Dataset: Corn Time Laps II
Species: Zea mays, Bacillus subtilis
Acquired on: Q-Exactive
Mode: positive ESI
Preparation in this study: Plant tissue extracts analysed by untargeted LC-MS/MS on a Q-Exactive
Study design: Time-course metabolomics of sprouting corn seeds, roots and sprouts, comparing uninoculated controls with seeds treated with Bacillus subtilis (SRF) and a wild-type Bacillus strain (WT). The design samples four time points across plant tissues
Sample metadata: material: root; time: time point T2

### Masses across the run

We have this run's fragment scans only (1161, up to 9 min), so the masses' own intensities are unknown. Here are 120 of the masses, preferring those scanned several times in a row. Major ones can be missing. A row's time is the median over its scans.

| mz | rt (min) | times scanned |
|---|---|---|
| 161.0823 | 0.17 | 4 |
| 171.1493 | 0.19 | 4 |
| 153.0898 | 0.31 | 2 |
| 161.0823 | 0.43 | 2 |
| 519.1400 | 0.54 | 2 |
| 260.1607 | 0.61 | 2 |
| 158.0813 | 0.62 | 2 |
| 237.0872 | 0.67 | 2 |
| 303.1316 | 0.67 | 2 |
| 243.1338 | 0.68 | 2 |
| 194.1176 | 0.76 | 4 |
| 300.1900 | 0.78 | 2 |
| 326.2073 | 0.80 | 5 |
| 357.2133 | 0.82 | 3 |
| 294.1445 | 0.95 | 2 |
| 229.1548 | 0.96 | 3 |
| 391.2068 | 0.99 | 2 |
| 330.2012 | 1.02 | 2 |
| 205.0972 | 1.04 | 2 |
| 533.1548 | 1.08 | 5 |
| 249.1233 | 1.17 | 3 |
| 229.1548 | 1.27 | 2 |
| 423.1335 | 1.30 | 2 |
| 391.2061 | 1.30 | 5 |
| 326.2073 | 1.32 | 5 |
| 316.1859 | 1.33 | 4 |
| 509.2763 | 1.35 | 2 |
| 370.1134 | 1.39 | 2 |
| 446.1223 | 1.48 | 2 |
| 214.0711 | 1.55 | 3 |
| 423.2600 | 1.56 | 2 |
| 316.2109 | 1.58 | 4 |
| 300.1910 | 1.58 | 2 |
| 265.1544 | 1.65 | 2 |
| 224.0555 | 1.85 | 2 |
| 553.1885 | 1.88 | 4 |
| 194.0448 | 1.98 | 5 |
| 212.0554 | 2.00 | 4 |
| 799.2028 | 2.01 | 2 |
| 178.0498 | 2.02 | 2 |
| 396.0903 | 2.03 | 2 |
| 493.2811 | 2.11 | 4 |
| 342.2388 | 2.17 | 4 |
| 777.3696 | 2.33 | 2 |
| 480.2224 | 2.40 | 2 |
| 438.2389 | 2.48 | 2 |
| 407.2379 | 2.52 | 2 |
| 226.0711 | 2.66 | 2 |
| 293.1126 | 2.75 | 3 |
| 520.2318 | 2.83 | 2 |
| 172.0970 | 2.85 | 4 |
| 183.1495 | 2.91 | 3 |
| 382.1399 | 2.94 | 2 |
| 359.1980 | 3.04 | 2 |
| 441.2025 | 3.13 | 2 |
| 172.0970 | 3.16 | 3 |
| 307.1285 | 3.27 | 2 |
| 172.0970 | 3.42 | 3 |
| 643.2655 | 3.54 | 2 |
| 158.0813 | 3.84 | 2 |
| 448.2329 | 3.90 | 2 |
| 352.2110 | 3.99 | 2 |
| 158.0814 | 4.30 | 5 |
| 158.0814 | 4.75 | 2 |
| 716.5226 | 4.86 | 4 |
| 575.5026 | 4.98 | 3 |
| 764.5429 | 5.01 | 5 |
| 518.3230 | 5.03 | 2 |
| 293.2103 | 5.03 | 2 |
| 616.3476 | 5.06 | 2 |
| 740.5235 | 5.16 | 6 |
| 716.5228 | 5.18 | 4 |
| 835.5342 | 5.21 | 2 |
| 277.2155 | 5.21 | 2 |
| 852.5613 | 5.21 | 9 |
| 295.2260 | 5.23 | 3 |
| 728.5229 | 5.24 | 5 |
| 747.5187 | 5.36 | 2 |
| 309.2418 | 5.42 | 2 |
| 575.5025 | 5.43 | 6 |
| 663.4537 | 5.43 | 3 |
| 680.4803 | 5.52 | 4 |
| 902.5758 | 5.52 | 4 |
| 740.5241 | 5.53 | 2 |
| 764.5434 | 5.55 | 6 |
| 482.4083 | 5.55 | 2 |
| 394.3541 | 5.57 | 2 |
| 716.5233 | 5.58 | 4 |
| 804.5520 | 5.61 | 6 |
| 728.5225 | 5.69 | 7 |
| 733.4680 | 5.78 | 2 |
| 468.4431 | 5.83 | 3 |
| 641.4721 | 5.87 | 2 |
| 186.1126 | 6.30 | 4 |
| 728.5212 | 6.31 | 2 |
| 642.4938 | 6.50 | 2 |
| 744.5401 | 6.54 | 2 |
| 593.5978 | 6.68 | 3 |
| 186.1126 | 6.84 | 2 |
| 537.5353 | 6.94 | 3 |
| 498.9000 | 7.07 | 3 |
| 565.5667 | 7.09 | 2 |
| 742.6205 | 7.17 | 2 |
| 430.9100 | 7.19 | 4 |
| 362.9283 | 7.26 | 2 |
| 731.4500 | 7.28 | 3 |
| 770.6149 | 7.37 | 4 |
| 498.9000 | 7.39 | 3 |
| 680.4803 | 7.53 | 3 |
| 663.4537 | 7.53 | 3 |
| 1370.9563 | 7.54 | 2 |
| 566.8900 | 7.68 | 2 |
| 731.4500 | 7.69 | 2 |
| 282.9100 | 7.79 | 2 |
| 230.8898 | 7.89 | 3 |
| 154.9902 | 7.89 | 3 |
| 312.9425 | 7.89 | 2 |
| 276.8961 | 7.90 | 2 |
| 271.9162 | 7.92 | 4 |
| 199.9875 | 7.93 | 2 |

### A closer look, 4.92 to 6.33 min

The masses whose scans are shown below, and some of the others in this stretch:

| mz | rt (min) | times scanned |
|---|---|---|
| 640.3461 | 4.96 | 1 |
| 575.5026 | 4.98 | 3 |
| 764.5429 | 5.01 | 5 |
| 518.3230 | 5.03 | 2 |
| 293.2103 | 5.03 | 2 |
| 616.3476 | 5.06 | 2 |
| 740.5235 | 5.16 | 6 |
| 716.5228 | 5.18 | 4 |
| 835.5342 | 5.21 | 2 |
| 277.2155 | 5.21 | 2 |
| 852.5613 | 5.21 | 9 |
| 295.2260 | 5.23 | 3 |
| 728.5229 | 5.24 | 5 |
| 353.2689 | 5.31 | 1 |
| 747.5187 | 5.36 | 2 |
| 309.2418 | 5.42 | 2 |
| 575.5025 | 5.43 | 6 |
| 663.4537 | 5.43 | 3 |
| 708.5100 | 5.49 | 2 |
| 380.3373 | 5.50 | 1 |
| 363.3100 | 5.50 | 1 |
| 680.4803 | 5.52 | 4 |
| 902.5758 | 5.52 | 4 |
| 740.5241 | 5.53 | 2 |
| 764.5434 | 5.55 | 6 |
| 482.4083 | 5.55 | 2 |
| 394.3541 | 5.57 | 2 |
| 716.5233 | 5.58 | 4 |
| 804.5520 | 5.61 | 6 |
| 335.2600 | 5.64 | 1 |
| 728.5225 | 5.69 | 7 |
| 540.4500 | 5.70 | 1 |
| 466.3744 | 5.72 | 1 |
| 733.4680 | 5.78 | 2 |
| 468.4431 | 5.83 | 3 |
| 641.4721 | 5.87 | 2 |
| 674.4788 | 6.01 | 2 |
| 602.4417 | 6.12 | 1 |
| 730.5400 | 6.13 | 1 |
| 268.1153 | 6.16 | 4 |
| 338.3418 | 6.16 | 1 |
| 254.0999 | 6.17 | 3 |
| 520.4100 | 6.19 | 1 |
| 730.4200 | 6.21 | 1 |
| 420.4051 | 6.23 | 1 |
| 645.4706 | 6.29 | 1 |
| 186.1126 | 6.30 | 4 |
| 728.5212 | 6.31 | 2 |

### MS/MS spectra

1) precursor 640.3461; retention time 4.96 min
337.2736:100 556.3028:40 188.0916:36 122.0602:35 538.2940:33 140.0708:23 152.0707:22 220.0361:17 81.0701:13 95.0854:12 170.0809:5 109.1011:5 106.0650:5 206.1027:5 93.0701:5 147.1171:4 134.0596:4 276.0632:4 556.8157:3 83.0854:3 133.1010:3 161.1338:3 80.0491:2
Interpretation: Likely formula C29H54NO12P ([M+H]+, ion C29H55NO12P+).
Peak formulas, by exact mass: 556.3028: C28H47NO8P+; 538.2940: C28H45NO7P+; 337.2736: C21H37O3+; 220.0361: C7H11NO5P+; 206.1027: C8H16NO5+; 188.0916: C8H14NO4+; 170.0809: C8H12NO3+; 152.0707: C8H10NO2+; 147.1171: C11H15+; 140.0708: C7H10NO2+; 134.0596: C8H8NO+; 122.0602: C7H8NO+; 109.1011: C8H13+; 106.0650: C7H8N+; 95.0854: C7H11+; 93.0701: C7H9+; 81.0701: C6H9+
Structure candidates for C29H54NO12P [M+H]+, most likely first: 39% CCCCCC=CCC=CCCCCCCCC(=O)OCC(O)COP(=O)(O)OCCNCC1(O)OCC(O)C(O)C1O; 27% CCCCCC=CCC=CCCCCCCCC(=O)OC(CO)COP(=O)(O)OCCNCC1(O)OCC(O)C(O)C1O; 6% Hexosyl LPE 18:2, CCCCCC=CCC=CCCCCCCCC(=O)OC(CO)COP(=O)(O)OCCNC1OC(CO)C(O)C(O)C1O; 28% other

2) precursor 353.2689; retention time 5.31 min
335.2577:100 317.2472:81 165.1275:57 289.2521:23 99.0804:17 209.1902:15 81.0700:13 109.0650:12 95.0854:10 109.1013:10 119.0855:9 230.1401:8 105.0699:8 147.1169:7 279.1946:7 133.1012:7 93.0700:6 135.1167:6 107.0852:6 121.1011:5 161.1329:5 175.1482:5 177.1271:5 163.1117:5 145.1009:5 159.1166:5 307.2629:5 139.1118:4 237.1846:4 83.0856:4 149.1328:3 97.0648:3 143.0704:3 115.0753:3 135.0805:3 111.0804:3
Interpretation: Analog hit: FA 18:2;O | [M+H]+ | delta +56.0262 | +C3H4O. 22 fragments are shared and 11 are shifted. Likely C21H36O4, observed as [M+H]+. The formula is firmer than the structure.
Peak formulas, by exact mass: 335.2577: C21H35O3+ loss of H2O; 317.2472: C21H33O2+ loss of 2 H2O; 307.2629: C20H35O2+ loss of CH2O2; 289.2521: C20H33O+ loss of CH2O2 + H2O; 279.1946: C17H27O3+ loss of C4H10O; 237.1846: C15H25O2+; 177.1271: C12H17O+; 175.1482: C13H19+; 165.1275: C11H17O+; 163.1117: C11H15O+; 161.1329: C12H17+; 159.1166: C12H15+; 149.1328: C11H17+; 147.1169: C11H15+; 145.1009: C11H13+; 139.1118: C9H15O+; 135.1167: C10H15+; 135.0805: C9H11O+; 133.1012: C10H13+; 121.1011: C9H13+; 119.0855: C9H11+; 111.0804: C7H11O+; 109.1013: C8H13+; 107.0852: C8H11+; 105.0699: C8H9+; 99.0804: C6H11O+; 95.0854: C7H11+; 93.0700: C7H9+; 83.0856: C6H11+; 81.0700: C6H9+

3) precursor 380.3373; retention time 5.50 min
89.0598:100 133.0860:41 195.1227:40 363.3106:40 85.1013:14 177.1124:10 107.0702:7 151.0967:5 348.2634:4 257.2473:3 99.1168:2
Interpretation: [M+NH4]+ of C20H42O5; probably 3,6,9,12-Tetraoxatetracosan-1-ol, CCCCCCCCCCCCOCCOCCOCCOCCO or a near isomer. Likely class: Organooxygen compounds.
Peak formulas, by exact mass: 363.3106: C20H43O5+ loss of NH3; 195.1227: C8H19O5+; 151.0967: C6H15O4+; 107.0702: C4H11O3+; 85.1013: C6H13+

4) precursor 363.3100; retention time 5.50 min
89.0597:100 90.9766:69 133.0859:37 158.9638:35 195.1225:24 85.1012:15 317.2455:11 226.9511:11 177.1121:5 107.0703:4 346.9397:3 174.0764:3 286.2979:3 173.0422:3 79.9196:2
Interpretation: Appears at about the same time as scan 3, and the two masses fit one molecule, C20H42O5, as [M+NH4]+ there and [M+H]+ here. The ion is then C20H43O5+.
Peak formulas, by exact mass: 195.1225: C8H19O5+; 107.0703: C4H11O3+; 85.1012: C6H13+

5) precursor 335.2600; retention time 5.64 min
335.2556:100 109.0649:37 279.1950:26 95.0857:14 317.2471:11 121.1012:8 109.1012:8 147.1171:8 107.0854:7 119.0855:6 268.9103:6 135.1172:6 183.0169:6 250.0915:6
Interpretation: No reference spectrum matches. Tentative formulas, best first: C21H35O3+ 0.82. If C21H35O3+: peaks explained: 317.2471 C21H33O2+, 279.1950 C17H27O3+, 147.1171 C11H15+, 135.1172 C10H15+, 121.1012 C9H13+, 119.0855 C9H11+, 109.1012 C8H13+, 109.0649 C7H9O+, 107.0854 C8H11+, 95.0857 C7H11+.

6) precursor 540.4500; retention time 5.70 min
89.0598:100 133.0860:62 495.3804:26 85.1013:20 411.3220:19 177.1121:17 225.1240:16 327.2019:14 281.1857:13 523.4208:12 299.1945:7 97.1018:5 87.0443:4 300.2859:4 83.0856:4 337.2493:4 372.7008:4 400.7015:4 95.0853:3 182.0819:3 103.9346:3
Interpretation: Likely formula C28H58O8 ([M+NH4]+, ion C28H62NO8+).
Peak formulas, by exact mass: 523.4208: C28H59O8+ loss of NH3; 327.2019: C14H31O8+; 97.1018: C7H13+; 87.0443: C4H7O2+; 85.1013: C6H13+
Structure candidates for C28H58O8 [M+NH4]+, most likely first: 53% CCCCCCCCCCCCCCOCCOCCOCCOCCOCCOCCOCCO; 47% other

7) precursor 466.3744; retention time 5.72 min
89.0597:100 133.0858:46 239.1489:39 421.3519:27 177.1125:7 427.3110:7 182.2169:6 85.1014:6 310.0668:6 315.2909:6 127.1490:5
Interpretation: Likely formula C24H48O7 ([M+NH4]+, ion C24H52NO7+).
Peak formulas, by exact mass: 421.3519: C23H49O6+ loss of CH3NO; 315.2909: C19H39O3+; 239.1489: C10H23O6+; 127.1490: C9H19+; 85.1014: C6H13+

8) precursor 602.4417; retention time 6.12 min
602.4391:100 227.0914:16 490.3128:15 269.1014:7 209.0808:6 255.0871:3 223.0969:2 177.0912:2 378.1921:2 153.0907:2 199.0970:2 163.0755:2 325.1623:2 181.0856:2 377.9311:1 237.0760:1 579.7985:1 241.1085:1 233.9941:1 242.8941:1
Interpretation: Tentative composition C34H61NNaO6+. A better scan would help confirm this.
Peak formulas, by exact mass: 602.4391: precursor; 490.3128: C26H45NNaO6+; 325.1623: C15H26NaO6+; 269.1014: C13H17O6+; 255.0871: C12H15O6+; 241.1085: C12H17O5+; 237.0760: C12H13O5+; 227.0914: C11H15O5+; 223.0969: C12H15O4+; 209.0808: C11H13O4+; 199.0970: C10H15O4+; 181.0856: C10H13O3+; 177.0912: C11H13O2+; 163.0755: C10H11O2+; 153.0907: C9H13O2+

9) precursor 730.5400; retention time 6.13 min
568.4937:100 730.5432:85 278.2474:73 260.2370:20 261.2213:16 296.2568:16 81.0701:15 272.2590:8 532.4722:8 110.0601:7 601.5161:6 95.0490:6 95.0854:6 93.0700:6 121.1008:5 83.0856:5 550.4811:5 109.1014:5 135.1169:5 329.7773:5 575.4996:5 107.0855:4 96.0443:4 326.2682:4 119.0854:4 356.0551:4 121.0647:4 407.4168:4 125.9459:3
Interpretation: Tentative composition C40H77NO8P+. A better scan would help confirm this.
Peak formulas, by exact mass: 730.5432: precursor; 601.5161: C39H69O4+; 568.4937: C34H66NO5+; 550.4811: C34H64NO4+; 532.4722: C34H62NO3+; 296.2568: C18H34NO2+; 278.2474: C18H32NO+; 272.2590: C16H34NO2+; 261.2213: C18H29O+; 260.2370: C18H30N+; 135.1169: C10H15+; 121.1008: C9H13+; 110.0601: C6H8NO+; 109.1014: C8H13+; 107.0855: C8H11+; 96.0443: C5H6NO+; 95.0854: C7H11+; 95.0490: C6H7O+; 93.0700: C7H9+; 83.0856: C6H11+; 81.0701: C6H9+

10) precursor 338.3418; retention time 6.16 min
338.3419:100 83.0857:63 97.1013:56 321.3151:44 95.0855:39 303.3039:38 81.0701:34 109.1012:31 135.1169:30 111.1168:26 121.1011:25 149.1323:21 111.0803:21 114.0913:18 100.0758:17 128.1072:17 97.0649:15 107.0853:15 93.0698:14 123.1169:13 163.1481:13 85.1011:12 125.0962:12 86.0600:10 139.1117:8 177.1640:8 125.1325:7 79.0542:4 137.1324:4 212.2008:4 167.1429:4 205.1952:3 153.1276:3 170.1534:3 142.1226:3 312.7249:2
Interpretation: Likely formula C22H43NO ([M+H]+, ion C22H44NO+).
Peak formulas, by exact mass: 338.3419: precursor; 321.3151: C22H41O+ loss of NH3; 303.3039: C22H39+ loss of H2O + NH3; 212.2008: C13H26NO+; 177.1640: C13H21+; 170.1534: C10H20NO+; 167.1429: C11H19O+; 163.1481: C12H19+; 153.1276: C10H17O+; 149.1323: C11H17+; 142.1226: C8H16NO+; 139.1117: C9H15O+; 137.1324: C10H17+; 135.1169: C10H15+; 128.1072: C7H14NO+; 125.1325: C9H17+; 125.0962: C8H13O+; 123.1169: C9H15+; 121.1011: C9H13+; 114.0913: C6H12NO+; 111.1168: C8H15+; 111.0803: C7H11O+; 109.1012: C8H13+; 107.0853: C8H11+; 100.0758: C5H10NO+; 97.1013: C7H13+; 97.0649: C6H9O+; 95.0855: C7H11+; 93.0698: C7H9+; 86.0600: C4H8NO+; 85.1011: C6H13+; 83.0857: C6H11+; 81.0701: C6H9+; 79.0542: C6H7+

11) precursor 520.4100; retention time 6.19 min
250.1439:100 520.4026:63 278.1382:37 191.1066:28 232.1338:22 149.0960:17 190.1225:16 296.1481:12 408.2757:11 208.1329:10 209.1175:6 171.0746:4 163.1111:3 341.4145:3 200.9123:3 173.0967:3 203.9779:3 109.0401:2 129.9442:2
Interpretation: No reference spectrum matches. Tentative formulas, best first: C30H54N3O4+ 0.30.

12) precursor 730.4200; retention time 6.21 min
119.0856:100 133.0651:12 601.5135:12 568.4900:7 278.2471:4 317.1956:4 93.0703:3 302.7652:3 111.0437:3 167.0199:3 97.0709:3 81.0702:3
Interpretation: Tentative composition C40H60NO11+.
Peak formulas, by exact mass: 133.0651: C9H9O+; 119.0856: C9H11+

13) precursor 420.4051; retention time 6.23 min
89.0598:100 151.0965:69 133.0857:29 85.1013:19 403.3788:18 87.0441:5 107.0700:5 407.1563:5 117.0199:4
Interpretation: Tentatively 2-[2-(2-octadecoxyethoxy)ethoxy]ethanol, CCCCCCCCCCCCCCCCCCOCCOCCOCCO or a related isomer (C24H50O4, [M+NH4]+).
Peak formulas, by exact mass: 403.3788: C24H51O4+ loss of NH3; 151.0965: C6H15O4+; 107.0700: C4H11O3+; 87.0441: C4H7O2+; 85.1013: C6H13+

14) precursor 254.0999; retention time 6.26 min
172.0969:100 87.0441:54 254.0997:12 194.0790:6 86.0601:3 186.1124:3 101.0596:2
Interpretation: [M+Na]+ of C10H17NO5; best candidate, uncertain: 2-[acetyl(2-acetyloxyethyl)amino]ethyl acetate, CC(=O)OCCN(CCOC(C)=O)C(C)=O.
Peak formulas, by exact mass: 254.0997: precursor; 194.0790: C8H13NNaO3+ loss of C2H4O2; 172.0969: C8H14NO3+ loss of C2H3NaO2; 87.0441: C4H7O2+
Structure candidates for C10H17NO5 [M+Na]+, most likely first: 65% 2-[acetyl(2-acetyloxyethyl)amino]ethyl acetate, CC(=O)OCCN(CCOC(C)=O)C(C)=O; 35% other

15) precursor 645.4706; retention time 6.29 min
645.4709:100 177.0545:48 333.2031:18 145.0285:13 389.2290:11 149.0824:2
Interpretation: Tentative composition C39H65O7+. A better scan would help confirm this.
Peak formulas, by exact mass: 645.4709: precursor; 177.0545: C10H9O3+; 145.0285: C9H5O2+

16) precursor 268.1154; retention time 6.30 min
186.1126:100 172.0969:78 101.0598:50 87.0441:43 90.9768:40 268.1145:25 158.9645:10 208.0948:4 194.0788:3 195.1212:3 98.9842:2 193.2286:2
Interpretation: Tentative composition C11H19NNaO5+. Another ion of the same compound would help confirm this.
Peak formulas, by exact mass: 268.1145: precursor; 208.0948: C9H15NNaO3+ loss of C2H4O2; 186.1126: C9H16NO3+ loss of C2H3NaO2; 172.0969: C8H14NO3+ loss of C3H5NaO2; 101.0598: C5H9O2+; 87.0441: C4H7O2+

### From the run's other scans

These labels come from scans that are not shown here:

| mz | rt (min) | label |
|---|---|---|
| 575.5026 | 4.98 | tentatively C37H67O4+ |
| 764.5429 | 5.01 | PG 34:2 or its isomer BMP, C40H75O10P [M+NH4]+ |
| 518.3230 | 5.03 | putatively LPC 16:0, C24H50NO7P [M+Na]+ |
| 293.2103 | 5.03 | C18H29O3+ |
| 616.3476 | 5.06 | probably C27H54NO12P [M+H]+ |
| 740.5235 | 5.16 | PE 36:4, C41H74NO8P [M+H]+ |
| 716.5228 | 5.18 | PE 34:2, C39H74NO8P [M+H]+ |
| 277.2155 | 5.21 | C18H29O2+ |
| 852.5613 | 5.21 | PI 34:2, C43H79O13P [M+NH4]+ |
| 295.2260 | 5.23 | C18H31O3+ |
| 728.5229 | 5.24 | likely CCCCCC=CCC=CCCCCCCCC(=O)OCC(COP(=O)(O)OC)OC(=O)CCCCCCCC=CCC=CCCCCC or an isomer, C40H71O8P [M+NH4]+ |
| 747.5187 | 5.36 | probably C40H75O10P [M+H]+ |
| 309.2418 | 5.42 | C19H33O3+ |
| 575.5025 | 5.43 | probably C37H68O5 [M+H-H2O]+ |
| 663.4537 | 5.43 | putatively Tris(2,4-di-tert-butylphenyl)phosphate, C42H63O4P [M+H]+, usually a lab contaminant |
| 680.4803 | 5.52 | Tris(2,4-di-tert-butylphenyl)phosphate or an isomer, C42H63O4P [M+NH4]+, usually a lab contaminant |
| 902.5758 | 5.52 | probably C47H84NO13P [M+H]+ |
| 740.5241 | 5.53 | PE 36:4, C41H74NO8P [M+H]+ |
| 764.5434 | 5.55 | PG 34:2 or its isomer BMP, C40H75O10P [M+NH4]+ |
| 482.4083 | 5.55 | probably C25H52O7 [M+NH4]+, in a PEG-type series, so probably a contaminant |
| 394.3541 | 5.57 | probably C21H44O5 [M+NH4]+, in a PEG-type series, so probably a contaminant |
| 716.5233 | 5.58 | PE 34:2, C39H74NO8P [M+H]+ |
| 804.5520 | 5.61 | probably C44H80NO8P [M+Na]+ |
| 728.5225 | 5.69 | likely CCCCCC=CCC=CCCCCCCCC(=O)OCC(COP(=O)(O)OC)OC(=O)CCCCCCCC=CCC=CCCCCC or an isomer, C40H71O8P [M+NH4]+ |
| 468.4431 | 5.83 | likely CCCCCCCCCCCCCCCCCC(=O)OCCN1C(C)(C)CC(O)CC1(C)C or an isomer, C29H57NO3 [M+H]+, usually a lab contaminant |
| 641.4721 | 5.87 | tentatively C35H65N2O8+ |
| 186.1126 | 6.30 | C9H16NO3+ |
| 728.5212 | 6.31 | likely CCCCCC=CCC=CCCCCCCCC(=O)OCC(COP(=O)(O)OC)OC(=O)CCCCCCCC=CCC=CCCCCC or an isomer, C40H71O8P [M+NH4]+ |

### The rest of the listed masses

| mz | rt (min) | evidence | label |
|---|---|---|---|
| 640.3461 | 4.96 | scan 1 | probably C29H54NO12P [M+H]+ |
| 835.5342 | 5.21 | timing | probably [M+H]+ of the molecule that gives 852.5613 (PI 34:2) |
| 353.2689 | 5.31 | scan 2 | probably C21H36O4 [M+H]+ |
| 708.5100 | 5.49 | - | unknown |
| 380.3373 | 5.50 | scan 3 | likely 3,6,9,12-Tetraoxatetracosan-1-ol or an isomer, C20H42O5 [M+NH4]+, usually a lab contaminant |
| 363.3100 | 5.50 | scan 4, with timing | probably [M+H]+ of the molecule that gives 380.3373 (likely 3,6,9,12-Tetraoxatetracosan-1-ol or an isomer), usually a lab contaminant |
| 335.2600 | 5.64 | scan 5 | unknown |
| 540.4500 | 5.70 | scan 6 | probably C28H58O8 [M+NH4]+, in a PEG-type series, so probably a contaminant |
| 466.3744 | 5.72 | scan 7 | probably C24H48O7 [M+NH4]+ |
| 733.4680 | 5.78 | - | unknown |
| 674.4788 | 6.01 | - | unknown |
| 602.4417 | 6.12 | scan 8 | tentatively C34H61NNaO6+ |
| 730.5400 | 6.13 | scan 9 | tentatively C40H77NO8P+ |
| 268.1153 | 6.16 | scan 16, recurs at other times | tentatively C11H19NNaO5+ (perhaps background, or a peak's tail) |
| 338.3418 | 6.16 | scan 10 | probably C22H43NO [M+H]+ |
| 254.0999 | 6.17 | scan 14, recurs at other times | tentatively 2-[acetyl(2-acetyloxyethyl)amino]ethyl acetate, C10H17NO5 [M+Na]+, usually a lab contaminant (perhaps background, or a peak's tail) |
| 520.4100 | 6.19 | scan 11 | unknown |
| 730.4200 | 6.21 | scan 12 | tentatively C40H60NO11+ |
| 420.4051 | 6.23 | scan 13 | tentatively 2-[2-(2-octadecoxyethoxy)ethoxy]ethanol or an isomer, C24H50O4 [M+NH4]+, usually a lab contaminant |
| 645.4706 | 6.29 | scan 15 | tentatively C39H65O7+ |

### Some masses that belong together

- At 5.21 min, 2 masses probably come from one molecule, PI 34:2 (C43H79O13P): 852.5613 [M+NH4]+ and 835.5342 [M+H]+.
- At 5.50 min, 2 masses probably come from one molecule, likely 3,6,9,12-Tetraoxatetracosan-1-ol or an isomer (C20H42O5), usually a lab contaminant: 380.3373 [M+NH4]+ and 363.3100 [M+H]+.